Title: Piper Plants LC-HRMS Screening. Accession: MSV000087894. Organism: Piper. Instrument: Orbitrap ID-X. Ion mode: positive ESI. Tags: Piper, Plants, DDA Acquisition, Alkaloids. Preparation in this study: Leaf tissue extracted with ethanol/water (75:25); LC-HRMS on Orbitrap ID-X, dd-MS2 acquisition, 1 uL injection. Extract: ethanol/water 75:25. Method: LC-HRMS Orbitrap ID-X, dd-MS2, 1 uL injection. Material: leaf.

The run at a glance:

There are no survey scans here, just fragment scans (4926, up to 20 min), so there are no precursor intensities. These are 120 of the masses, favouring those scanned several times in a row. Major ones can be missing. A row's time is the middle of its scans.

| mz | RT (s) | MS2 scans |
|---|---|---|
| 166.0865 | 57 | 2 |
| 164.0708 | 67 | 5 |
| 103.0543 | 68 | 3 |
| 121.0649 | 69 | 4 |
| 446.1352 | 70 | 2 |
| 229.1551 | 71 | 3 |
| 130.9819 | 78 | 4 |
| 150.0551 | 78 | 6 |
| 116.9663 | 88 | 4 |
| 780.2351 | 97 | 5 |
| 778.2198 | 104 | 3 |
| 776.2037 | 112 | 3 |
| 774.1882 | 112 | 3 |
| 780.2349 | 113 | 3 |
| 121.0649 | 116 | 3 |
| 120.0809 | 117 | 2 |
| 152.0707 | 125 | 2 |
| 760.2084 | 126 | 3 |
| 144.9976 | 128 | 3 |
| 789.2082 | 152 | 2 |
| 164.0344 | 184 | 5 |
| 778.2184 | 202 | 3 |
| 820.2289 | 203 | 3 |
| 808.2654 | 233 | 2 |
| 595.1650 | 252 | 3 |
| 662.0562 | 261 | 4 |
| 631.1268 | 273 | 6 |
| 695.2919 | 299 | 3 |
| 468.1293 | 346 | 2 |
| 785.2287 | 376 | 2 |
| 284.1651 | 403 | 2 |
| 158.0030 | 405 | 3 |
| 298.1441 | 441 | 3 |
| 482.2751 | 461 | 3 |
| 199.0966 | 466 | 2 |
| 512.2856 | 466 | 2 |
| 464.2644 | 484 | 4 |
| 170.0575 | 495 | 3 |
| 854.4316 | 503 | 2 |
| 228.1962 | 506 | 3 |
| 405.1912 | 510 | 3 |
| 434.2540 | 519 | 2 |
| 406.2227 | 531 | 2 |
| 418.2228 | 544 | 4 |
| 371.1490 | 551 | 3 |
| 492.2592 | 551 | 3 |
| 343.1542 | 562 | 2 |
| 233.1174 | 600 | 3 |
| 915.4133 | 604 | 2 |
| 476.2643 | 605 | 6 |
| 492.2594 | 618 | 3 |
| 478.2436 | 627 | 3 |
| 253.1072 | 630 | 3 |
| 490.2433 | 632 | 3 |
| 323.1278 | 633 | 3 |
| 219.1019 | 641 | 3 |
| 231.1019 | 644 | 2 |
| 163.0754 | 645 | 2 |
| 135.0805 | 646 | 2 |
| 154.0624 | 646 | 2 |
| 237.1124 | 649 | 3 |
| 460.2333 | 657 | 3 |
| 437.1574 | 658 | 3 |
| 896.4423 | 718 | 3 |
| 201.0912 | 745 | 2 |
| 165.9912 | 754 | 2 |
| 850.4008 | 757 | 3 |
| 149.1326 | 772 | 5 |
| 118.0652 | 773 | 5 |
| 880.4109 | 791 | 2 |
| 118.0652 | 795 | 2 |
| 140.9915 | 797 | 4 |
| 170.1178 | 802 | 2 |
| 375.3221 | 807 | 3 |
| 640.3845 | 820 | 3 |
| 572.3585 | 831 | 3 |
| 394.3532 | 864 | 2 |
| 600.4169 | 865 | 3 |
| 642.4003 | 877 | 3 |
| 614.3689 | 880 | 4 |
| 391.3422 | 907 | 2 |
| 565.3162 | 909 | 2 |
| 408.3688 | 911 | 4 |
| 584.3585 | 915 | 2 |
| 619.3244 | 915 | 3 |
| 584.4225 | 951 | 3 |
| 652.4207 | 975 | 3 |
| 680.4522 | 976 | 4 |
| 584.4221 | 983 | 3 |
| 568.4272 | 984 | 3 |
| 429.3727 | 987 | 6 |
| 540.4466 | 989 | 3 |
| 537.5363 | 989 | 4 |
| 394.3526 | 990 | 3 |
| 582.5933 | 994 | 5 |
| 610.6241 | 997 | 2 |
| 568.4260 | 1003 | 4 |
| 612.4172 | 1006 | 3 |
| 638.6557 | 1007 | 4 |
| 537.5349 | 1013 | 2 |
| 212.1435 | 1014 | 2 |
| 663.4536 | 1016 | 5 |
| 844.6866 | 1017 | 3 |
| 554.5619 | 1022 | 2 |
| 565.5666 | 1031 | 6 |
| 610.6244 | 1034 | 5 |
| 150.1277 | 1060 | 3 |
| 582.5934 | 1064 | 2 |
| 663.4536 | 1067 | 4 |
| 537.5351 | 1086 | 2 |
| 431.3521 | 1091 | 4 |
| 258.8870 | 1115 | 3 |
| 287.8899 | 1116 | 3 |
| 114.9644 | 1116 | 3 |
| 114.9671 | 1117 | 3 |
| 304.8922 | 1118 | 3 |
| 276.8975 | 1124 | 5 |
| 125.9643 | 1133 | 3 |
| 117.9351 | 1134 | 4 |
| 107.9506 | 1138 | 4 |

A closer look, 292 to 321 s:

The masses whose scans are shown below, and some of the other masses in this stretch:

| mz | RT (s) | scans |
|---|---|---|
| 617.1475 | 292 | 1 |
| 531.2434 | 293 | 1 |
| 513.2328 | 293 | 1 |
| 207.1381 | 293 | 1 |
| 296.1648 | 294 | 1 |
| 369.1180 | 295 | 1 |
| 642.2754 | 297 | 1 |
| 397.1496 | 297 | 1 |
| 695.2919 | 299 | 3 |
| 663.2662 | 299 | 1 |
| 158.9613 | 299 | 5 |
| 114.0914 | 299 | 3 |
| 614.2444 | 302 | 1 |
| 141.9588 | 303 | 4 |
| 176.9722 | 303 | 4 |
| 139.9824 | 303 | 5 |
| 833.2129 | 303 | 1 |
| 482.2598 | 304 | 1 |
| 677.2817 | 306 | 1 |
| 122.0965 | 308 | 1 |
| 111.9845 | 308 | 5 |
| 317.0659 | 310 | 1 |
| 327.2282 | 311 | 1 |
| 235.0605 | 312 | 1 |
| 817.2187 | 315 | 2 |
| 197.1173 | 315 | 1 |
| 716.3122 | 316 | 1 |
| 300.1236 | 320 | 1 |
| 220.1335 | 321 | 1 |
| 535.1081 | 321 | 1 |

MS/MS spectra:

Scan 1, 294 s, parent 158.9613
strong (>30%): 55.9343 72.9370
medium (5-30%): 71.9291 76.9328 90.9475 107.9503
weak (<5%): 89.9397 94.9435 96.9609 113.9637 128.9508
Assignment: Likely salt cluster ion.

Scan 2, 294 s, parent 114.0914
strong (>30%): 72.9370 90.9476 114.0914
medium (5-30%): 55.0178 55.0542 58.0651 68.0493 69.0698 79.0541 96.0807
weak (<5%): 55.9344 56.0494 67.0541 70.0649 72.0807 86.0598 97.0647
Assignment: C6H12NO+; most likely C6H11NO as [M+H]+. No structure assigned. Much of the strong signal is not assigned to this ion.

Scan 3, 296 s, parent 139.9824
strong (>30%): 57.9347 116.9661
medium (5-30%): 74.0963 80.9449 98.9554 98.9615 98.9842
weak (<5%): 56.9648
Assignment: Likely inorganic or metal-containing ion.

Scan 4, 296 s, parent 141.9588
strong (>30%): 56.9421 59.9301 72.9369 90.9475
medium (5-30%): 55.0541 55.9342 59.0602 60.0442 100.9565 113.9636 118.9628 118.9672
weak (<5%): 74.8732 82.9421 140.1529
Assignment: Likely inorganic or metal-containing ion.

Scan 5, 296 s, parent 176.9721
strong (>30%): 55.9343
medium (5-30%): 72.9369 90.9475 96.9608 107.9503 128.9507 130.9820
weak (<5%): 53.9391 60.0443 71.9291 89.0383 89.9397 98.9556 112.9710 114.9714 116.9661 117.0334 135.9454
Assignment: Likely inorganic or metal-containing ion.

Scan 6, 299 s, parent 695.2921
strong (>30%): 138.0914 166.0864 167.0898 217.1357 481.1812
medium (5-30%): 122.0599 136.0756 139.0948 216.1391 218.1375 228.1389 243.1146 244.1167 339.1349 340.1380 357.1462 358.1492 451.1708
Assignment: C35H43N4O11+; most likely C35H42N4O11 as [M+H]+. No structure assigned. A better scan would help confirm this.
Peaks: 122.0599 C7H8NO+; 136.0756 C8H10NO+; 138.0914 C8H12NO+; 166.0864 C9H12NO2+; 216.1391 C14H18NO+; 228.1389 C15H18NO+; 244.1167 C9H16N4O4+•; 340.1380 C16H22NO7+; 357.1462 C22H19N3O2+•; 358.1492 C16H24NO8+; 451.1708 C21H27N2O9+; 481.1812 C22H29N2O10+

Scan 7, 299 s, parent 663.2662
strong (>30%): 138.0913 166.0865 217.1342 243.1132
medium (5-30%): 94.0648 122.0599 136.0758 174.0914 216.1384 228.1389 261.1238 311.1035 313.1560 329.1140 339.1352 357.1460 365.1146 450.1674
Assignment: Tentative composition C34H39N4O10+.
Peaks: 94.0648 C6H8N+; 122.0599 C7H8NO+; 136.0758 C8H10NO+; 138.0913 C8H12NO+; 166.0865 C9H12NO2+; 174.0914 C11H12NO+; 216.1384 C14H18NO+; 217.1342 C13H17N2O+; 228.1389 C15H18NO+; 243.1132 C14H15N2O2+; 261.1238 C14H17N2O3+; 357.1460 C22H19N3O2+•; 365.1146 C23H15N3O2+•

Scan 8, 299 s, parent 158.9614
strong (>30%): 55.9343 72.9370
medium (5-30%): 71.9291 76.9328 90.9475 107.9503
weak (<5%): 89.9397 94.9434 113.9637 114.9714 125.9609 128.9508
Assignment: Likely salt cluster ion.

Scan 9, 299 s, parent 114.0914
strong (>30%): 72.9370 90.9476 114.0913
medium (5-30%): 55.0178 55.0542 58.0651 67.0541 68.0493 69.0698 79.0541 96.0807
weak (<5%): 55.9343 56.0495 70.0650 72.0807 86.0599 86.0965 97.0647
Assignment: C6H12NO+; most likely C6H11NO as [M+H]+. No structure assigned. Much of the strong signal is not assigned to this ion.

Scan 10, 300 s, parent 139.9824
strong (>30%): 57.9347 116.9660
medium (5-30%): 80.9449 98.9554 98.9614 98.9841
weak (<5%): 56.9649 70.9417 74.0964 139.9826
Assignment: Likely inorganic or metal-containing ion.

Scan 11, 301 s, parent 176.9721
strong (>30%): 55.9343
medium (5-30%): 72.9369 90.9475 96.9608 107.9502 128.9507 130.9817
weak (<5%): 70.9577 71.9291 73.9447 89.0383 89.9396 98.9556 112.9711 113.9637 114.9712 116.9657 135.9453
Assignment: Likely inorganic or metal-containing ion.

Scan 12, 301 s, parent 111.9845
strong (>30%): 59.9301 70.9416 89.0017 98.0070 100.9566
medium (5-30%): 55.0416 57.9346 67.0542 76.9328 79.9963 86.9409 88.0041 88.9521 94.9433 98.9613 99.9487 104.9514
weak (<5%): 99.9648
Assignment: Likely inorganic or metal-containing ion.

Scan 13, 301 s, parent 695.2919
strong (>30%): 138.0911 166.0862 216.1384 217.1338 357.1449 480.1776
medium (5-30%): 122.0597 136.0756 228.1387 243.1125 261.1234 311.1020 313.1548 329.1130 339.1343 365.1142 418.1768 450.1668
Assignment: C35H43N4O11+; most likely C35H42N4O11 as [M+H]+. No structure assigned. Likely class: Tetrapyrroles and derivatives.
Peaks: 122.0597 C7H8NO+; 136.0756 C8H10NO+; 138.0911 C8H12NO+; 166.0862 C9H12NO2+; 216.1384 C14H18NO+; 217.1338 C13H17N2O+; 228.1387 C15H18NO+; 243.1125 C14H15N2O2+; 261.1234 C14H17N2O3+; 311.1020 C17H15N2O4+; 313.1548 C18H21N2O3+; 329.1130 C17H17N2O5+; 339.1343 C19H19N2O4+; 357.1449 C19H21N2O5+
Ranked candidates for C35H42N4O11 [M+H]+: COC(=O)C1C(=O)c2c([nH]c(Cc3[nH]c(C=O)c(C)c3CCO)c2C)C1c1[nH]c(CC2NC(=O)C(C(O)CO)=C2CO)c(C)c1CCC(=O)O (in silico) 11%; something else 89%

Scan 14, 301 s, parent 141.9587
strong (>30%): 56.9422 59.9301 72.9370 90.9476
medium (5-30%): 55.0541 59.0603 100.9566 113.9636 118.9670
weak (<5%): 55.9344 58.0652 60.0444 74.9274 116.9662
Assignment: Likely inorganic or metal-containing ion.

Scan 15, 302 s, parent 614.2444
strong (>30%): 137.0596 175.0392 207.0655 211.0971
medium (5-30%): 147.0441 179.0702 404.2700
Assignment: Composition C28H40NO14+; not identified further.
Peaks: 137.0596 C8H9O2+; 147.0441 C9H7O2+; 175.0392 C10H7O3+; 179.0702 C10H11O3+; 207.0655 C11H11O4+; 211.0971 C11H15O4+
Ranked candidates for C28H36O14 [M+NH4]+: COC(=O)C1=COC(OC2OC(COC(=O)C=Cc3cc(OC)c(O)c(OC)c3)C(O)C(O)C2O)C2C(CO)CCC12 20%; something else 80%

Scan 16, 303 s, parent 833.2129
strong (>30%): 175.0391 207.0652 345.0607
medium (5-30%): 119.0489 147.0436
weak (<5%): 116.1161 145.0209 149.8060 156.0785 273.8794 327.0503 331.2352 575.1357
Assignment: Tentative composition C38H41O21+.
Peaks: 119.0489 C8H7O+; 147.0436 C9H7O2+; 175.0391 C10H7O3+; 207.0652 C11H11O4+; 345.0607 C17H13O8+

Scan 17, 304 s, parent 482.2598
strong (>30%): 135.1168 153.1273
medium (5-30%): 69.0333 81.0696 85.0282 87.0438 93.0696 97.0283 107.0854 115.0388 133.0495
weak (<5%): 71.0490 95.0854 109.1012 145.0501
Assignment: Level 3: related to the [M+NH4]+ ion of a known compound, CC(O)C=CC1C(C)CC(OC2OC(COC3OCC(O)(CO)C3O)C(O)C(O)C2O)CC1(C)C, with -C3H6 (-42.0470 Da). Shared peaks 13, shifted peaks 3. Likely C21H36O11, observed as [M+NH4]+. The link is tentative.
Peaks: 69.0333 C4H5O+; 81.0696 C6H9+; 85.0282 C4H5O2+; 87.0438 C4H7O2+; 93.0696 C7H9+; 95.0854 C7H11+; 97.0283 C5H5O2+; 107.0854 C8H11+; 109.1012 C8H13+; 115.0388 C5H7O3+; 133.0495 C5H9O4+; 135.1168 C10H15+; 145.0501 C6H9O4+; 153.1273 C10H17O+

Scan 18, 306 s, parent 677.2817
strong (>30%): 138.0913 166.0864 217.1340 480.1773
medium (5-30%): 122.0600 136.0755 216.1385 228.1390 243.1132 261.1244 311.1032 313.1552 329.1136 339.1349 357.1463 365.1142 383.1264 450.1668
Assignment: Tentative composition C35H41N4O10+. Another ion of the same compound would help confirm this.
Peaks: 122.0600 C7H8NO+; 136.0755 C8H10NO+; 138.0913 C8H12NO+; 166.0864 C9H12NO2+; 216.1385 C14H18NO+; 217.1340 C13H17N2O+; 228.1390 C15H18NO+; 243.1132 C14H15N2O2+; 311.1032 C17H15N2O4+; 313.1552 C18H21N2O3+; 329.1136 C17H17N2O5+; 357.1463 C22H19N3O2+•

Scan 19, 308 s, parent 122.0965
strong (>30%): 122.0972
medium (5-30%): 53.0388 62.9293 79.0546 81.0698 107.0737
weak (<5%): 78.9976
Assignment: Composition C8H12N+; not identified further.
Peaks: 53.0388 C4H5+ loss of C4H7N; 79.0546 C6H7+ loss of C2H5N; 81.0698 C6H9+ loss of C2H3N; 107.0737 C7H9N+•; 122.0972 C8H12N+ precursor

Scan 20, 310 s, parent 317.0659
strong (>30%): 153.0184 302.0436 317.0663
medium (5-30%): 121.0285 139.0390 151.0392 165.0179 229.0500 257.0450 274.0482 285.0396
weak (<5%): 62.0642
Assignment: Composition C16H13O7+; not identified further.
Peaks: 121.0285 C7H5O2+; 139.0390 C7H7O3+; 151.0392 C8H7O3+; 153.0184 C7H5O4+; 165.0179 C8H5O4+; 229.0500 C13H9O4+ loss of C3H4O3; 257.0450 C14H9O5+ loss of C2H4O2; 285.0396 C15H9O6+ loss of CH4O; 317.0663 C16H13O7+ precursor

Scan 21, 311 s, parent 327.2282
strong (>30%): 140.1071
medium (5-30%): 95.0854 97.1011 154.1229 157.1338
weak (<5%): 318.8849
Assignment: C17H31N2O4+; most likely C17H30N2O4 as [M+H]+. No structure assigned.
Peaks: 95.0854 C7H11+; 97.1011 C7H13+; 140.1071 C8H14NO+; 154.1229 C9H16NO+; 157.1338 C8H17N2O+

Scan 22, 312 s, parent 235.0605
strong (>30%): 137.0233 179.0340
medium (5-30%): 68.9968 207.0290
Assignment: C12H11O5+; most likely C12H10O5 as [M+H]+. No structure assigned.
Peaks: 68.9968 C3HO2+; 137.0233 C7H5O3+ loss of C5H6O2; 179.0340 C9H7O4+ loss of C3H4O; 207.0290 C10H7O5+ loss of C2H4
Ranked candidates for C12H10O5 [M+H]+: 2-ethoxy-5,8-dihydroxynaphthalene-1,4-dione, CCOC1=CC(=O)c2c(O)ccc(O)c2C1=O (in silico) 14%; something else 86%

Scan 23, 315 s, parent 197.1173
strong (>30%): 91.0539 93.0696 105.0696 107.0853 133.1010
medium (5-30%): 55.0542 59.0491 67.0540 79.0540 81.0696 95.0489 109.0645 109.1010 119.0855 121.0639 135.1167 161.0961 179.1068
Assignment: C11H17O3+; most likely C11H16O3 as [M+H]+. No structure assigned.
Peaks: 55.0542 C4H7+; 59.0491 C3H7O+; 67.0540 C5H7+; 79.0540 C6H7+; 81.0696 C6H9+; 91.0539 C7H7+; 93.0696 C7H9+; 95.0489 C6H7O+; 105.0696 C8H9+ loss of C3H8O3; 107.0853 C8H11+ loss of C3H6O3; 109.0645 C7H9O+ loss of C4H8O2; 109.1010 C8H13+ loss of C3H4O3; 119.0855 C9H11+ loss of C2H6O3; 121.0639 C8H9O+ loss of C3H8O2; 133.1010 C10H13+ loss of CH2O2 + H2O; 135.1167 C10H15+ loss of CH2O3; 161.0961 C11H13O+ loss of 2 H2O; 179.1068 C11H15O2+ loss of H2O
Ranked candidates for C11H16O3 [M+H]+: Loliolide, CC1(C)CC(O)CC2(C)OC(=O)C=C12 28%; 9-ethyl-8-hydroxy-4-oxatricyclo[5.2.1.02,6]decan-3-one, CCC1C(O)C2CC1C1C(=O)OCC21 9%; 8-hydroxy-5,5-dimethyl-4-oxatricyclo[5.2.1.02,6]decan-3-one, CC1(C)OC(=O)C2C3CC(O)C(C3)C21 7%; 8-ethyl-9-hydroxy-4-oxatricyclo[5.2.1.02,6]decan-3-one, CCC1C(O)C2CC1C1COC(=O)C21 6%; something else 50%

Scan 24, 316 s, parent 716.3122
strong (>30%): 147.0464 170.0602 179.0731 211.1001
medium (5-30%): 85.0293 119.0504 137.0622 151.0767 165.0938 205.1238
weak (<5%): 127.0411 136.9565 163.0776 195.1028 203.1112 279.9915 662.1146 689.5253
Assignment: No confident match or formula.

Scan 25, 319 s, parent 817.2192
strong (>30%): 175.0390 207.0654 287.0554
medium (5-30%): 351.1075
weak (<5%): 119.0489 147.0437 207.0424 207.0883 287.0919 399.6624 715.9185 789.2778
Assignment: [M+H]+ of C38H40O20; a weak lead is COc1cc(C=CC(=O)OCC2OC(Oc3cc(O)c4c(=O)c(OC5OC(CO)C(O)C(O)C5O)c(-c5ccc(O)cc5)oc4c3)C(O)C(O)C2O)cc(OC)c1O or something close to it.
Peaks: 147.0437 C9H7O2+; 175.0390 C10H7O3+; 207.0654 C11H11O4+; 287.0554 C15H11O6+; 351.1075 C17H19O8+
Ranked candidates for C38H40O20 [M+H]+: COc1cc(C=CC(=O)OCC2OC(Oc3cc(O)c4c(=O)c(OC5OC(CO)C(O)C(O)C5O)c(-c5ccc(O)cc5)oc4c3)C(O)C(O)C2O)cc(OC)c1O 24%; COc1cc(C=CC(=O)OCC2OC(Oc3ccc(-c4oc5cc(O)cc(O)c5c(=O)c4OC4OC(CO)C(O)C(O)C4O)cc3)C(O)C(O)C2O)cc(OC)c1O 13%; COc1cc(C=CC(=O)OC2C(COC3OC(CO)C(O)C(O)C3O)OC(Oc3cc4c(O)cc(=O)cc-4oc3-c3ccc(O)c(O)c3)C(O)C2O)cc(OC)c1O 10%; COc1cc(C=CC(=O)OCC2OC(Oc3c(-c4ccc(O)cc4)oc4cc(OC5OC(CO)C(O)C(O)C5O)cc(O)c4c3=O)C(O)C(O)C2O)cc(OC)c1O 9%; COc1cc(C=CC(=O)OC2C(Oc3c(-c4ccc(OC5OC(CO)C(O)C(O)C5O)cc4)oc4cc(O)cc(O)c4c3=O)OC(CO)C(O)C2O)cc(OC)c1O 5%; something else 39%

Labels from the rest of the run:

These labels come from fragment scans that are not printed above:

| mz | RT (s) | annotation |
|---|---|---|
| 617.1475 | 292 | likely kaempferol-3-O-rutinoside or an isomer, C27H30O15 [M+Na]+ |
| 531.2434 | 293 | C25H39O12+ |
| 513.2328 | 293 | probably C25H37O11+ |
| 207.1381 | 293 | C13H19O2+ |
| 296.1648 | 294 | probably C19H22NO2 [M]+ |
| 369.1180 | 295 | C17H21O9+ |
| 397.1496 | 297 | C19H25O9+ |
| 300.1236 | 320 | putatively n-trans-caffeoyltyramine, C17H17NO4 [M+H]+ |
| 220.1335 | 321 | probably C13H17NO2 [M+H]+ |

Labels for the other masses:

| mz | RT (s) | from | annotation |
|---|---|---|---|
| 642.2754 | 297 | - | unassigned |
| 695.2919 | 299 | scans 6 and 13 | probably C35H42N4O11 [M+H]+ |
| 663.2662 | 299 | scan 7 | tentatively C34H39N4O10+ |
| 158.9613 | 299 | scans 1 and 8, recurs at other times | probably a salt cluster ion (perhaps background, or a peak's tail) |
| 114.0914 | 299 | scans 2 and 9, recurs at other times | probably C6H11NO [M+H]+ (the spectrum may be mixed) (perhaps background, or a peak's tail) |
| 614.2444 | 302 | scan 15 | C28H40NO14+ |
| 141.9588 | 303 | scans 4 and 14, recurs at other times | probably an inorganic or metal-containing ion (perhaps background, or a peak's tail) |
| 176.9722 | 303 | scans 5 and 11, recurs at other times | probably an inorganic or metal-containing ion (perhaps background, or a peak's tail) |
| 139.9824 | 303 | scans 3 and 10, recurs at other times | probably an inorganic or metal-containing ion (perhaps background, or a peak's tail) |
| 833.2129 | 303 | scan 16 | tentatively C38H41O21+ |
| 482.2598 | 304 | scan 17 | probably C21H36O11 [M+NH4]+ |
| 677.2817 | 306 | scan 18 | tentatively C35H41N4O10+ |
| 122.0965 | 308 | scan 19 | C8H12N+ |
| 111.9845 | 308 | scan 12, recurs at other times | probably an inorganic or metal-containing ion (perhaps background, or a peak's tail) |
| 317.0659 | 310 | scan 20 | C16H13O7+ |
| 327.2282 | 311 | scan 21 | probably C17H30N2O4 [M+H]+ |
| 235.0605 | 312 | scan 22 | probably C12H10O5 [M+H]+ |
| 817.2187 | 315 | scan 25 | tentatively COc1cc(C=CC(=O)OCC2OC(Oc3cc(O)c4c(=O)c(OC5OC(CO)C(O)C(O)C5O)c(-c5ccc(O)cc5)oc4c3)C(O)C(O)C2O)cc(OC)c1O or an isomer, C38H40O20 [M+H]+ |
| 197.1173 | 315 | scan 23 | probably C11H16O3 [M+H]+ |
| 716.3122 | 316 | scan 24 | unassigned |
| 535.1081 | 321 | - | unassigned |